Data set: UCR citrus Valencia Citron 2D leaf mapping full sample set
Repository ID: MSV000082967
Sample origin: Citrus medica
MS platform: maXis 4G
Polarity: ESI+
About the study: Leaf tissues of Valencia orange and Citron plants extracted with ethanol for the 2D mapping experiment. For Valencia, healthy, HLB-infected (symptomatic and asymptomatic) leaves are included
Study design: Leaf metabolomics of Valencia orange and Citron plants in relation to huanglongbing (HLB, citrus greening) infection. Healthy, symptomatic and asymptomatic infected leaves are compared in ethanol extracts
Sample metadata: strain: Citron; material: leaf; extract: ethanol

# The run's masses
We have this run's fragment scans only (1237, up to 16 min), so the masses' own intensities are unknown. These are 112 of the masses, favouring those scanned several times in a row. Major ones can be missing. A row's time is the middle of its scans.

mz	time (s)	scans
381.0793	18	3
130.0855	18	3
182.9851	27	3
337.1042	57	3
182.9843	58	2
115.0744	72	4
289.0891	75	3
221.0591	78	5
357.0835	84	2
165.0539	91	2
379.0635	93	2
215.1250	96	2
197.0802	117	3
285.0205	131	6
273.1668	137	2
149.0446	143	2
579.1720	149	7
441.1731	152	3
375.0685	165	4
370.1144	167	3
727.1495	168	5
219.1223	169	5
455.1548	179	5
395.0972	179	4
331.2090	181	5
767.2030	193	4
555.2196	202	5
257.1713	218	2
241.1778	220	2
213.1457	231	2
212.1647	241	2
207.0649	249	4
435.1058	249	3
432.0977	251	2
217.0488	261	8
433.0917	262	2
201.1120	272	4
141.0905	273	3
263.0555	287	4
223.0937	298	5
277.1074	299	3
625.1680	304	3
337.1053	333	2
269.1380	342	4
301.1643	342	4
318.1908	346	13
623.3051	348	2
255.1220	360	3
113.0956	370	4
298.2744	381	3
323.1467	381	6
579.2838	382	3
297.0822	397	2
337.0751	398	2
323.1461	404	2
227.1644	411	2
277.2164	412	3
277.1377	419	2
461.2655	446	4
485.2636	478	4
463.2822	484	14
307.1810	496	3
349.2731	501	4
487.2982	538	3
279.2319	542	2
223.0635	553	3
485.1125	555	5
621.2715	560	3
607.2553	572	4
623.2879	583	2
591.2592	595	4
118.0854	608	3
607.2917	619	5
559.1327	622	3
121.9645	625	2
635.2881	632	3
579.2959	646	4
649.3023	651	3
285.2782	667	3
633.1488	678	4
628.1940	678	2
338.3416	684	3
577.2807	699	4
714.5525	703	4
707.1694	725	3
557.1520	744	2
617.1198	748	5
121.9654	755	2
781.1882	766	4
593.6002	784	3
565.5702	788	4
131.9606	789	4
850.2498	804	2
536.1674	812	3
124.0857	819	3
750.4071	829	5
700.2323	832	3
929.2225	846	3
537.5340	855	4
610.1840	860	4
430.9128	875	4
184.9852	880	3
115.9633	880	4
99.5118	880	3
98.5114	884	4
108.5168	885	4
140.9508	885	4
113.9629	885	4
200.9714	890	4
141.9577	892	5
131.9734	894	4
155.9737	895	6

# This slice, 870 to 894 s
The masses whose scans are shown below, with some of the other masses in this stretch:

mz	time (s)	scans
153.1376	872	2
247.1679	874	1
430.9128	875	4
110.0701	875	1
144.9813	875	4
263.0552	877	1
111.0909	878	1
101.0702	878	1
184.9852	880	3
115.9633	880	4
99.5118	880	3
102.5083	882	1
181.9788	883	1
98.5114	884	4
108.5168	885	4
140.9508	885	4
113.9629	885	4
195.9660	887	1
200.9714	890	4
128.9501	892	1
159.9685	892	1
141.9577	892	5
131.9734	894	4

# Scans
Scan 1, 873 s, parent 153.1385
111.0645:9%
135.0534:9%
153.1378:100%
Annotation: Best ion formula, uncertain: C9H17N2+. A better scan would help confirm this.

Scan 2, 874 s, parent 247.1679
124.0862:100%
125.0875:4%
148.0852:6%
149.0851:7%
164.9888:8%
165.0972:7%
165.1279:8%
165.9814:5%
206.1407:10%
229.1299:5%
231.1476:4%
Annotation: Best ion formula, uncertain: C12H19N6+.
Peak assignments: 206.1407 C10H16N5+ (loss of C2H3N); 148.0852 C8H10N3+ (loss of C4H9N3); 124.0862 C6H10N3+

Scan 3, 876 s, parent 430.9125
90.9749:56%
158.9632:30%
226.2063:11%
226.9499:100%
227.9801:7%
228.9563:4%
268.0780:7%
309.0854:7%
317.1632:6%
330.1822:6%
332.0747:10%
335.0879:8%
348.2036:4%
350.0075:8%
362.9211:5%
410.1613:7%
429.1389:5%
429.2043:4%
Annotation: Likely salt cluster ion.

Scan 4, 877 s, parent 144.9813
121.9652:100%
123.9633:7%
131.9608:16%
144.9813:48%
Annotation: Likely inorganic or metal-containing ion.

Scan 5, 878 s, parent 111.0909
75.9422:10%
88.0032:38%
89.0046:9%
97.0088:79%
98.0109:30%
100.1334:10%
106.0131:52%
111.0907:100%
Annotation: Best ion formula, uncertain: C6H11N2+. A better scan would help confirm this. Some main peaks are unassigned, so the spectrum may be mixed.

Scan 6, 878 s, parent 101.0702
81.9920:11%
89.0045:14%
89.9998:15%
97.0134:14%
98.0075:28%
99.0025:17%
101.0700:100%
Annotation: Best ion formula, uncertain: C4H9N2O+.

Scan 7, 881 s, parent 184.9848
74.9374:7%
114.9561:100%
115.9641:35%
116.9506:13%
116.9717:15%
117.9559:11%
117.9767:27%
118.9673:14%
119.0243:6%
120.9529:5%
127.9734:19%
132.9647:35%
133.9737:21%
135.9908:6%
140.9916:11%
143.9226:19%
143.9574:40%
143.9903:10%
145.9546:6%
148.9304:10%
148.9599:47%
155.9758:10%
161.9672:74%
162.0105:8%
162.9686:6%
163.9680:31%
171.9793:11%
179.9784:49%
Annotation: Likely inorganic or metal-containing ion.

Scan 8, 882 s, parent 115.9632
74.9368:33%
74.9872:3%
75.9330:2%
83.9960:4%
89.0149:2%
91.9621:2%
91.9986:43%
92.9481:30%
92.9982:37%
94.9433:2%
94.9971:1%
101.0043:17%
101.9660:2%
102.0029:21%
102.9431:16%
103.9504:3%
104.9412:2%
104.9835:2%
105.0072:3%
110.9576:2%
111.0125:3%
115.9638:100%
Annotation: Likely inorganic or metal-containing ion. A better scan would help confirm this.

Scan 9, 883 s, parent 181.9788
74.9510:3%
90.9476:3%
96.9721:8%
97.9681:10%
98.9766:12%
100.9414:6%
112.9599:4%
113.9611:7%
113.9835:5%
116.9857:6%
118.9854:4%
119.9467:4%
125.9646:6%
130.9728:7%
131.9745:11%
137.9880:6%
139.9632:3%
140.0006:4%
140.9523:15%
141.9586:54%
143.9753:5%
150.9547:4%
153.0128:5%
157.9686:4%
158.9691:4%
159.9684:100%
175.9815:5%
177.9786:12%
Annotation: Likely inorganic or metal-containing ion. A better scan would help confirm this.

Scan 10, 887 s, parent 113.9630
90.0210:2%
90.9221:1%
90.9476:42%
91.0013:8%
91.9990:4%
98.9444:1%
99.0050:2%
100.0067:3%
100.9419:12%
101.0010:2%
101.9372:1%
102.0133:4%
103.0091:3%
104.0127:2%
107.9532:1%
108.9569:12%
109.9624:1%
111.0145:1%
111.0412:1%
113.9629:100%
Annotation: Reads as iron adduct ion (FeC2H4NO+). A better scan would help confirm this.

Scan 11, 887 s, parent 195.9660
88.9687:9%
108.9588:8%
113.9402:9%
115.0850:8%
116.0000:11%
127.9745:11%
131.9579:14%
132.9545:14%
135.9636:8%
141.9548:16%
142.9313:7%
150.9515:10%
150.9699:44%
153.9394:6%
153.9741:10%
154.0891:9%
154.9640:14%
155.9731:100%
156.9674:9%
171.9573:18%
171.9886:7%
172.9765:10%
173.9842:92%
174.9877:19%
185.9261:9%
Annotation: Likely inorganic or metal-containing ion.

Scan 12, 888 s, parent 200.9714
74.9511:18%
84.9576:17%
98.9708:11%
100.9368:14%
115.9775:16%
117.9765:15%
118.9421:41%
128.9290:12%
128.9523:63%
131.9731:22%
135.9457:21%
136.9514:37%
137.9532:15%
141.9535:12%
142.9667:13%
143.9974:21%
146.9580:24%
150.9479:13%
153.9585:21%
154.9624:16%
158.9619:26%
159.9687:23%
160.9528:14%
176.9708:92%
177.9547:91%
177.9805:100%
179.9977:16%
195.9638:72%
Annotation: Likely inorganic or metal-containing ion.

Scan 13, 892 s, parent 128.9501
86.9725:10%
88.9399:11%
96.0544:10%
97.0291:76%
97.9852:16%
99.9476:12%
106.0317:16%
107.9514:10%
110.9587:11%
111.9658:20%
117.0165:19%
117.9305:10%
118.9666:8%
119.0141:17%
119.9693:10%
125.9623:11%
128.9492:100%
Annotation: Best ion formula, uncertain: C2H3Cl2O2+. A better scan would help confirm this. Some main peaks are unassigned, so the spectrum may be mixed.

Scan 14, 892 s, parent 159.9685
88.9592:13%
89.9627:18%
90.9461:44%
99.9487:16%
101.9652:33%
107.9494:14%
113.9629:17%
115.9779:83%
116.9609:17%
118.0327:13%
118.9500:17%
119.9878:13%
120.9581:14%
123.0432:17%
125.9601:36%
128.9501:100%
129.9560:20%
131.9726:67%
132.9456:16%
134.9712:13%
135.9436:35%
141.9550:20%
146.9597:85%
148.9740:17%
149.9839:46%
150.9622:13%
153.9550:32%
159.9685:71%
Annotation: Likely inorganic or metal-containing ion.

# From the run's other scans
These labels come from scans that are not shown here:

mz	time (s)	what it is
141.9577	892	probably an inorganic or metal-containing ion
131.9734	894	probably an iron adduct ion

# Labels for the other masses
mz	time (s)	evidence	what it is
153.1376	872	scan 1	tentatively C9H17N2+
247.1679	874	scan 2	tentatively C12H19N6+
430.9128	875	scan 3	probably a salt cluster ion
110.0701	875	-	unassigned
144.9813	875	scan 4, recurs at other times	probably an inorganic or metal-containing ion (perhaps background, or a peak's tail)
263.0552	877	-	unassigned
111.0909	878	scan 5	tentatively C6H11N2+ (the spectrum may be mixed)
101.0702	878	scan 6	tentatively C4H9N2O+
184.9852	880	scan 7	probably an inorganic or metal-containing ion
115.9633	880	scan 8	probably an inorganic or metal-containing ion
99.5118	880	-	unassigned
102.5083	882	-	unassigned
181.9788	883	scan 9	probably an inorganic or metal-containing ion
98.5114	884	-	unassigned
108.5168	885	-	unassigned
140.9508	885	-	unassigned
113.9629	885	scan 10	probably an iron adduct ion
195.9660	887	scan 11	probably an inorganic or metal-containing ion
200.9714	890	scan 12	probably an inorganic or metal-containing ion
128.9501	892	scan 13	tentatively C2H3Cl2O2+ (the spectrum may be mixed)
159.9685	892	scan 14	probably an inorganic or metal-containing ion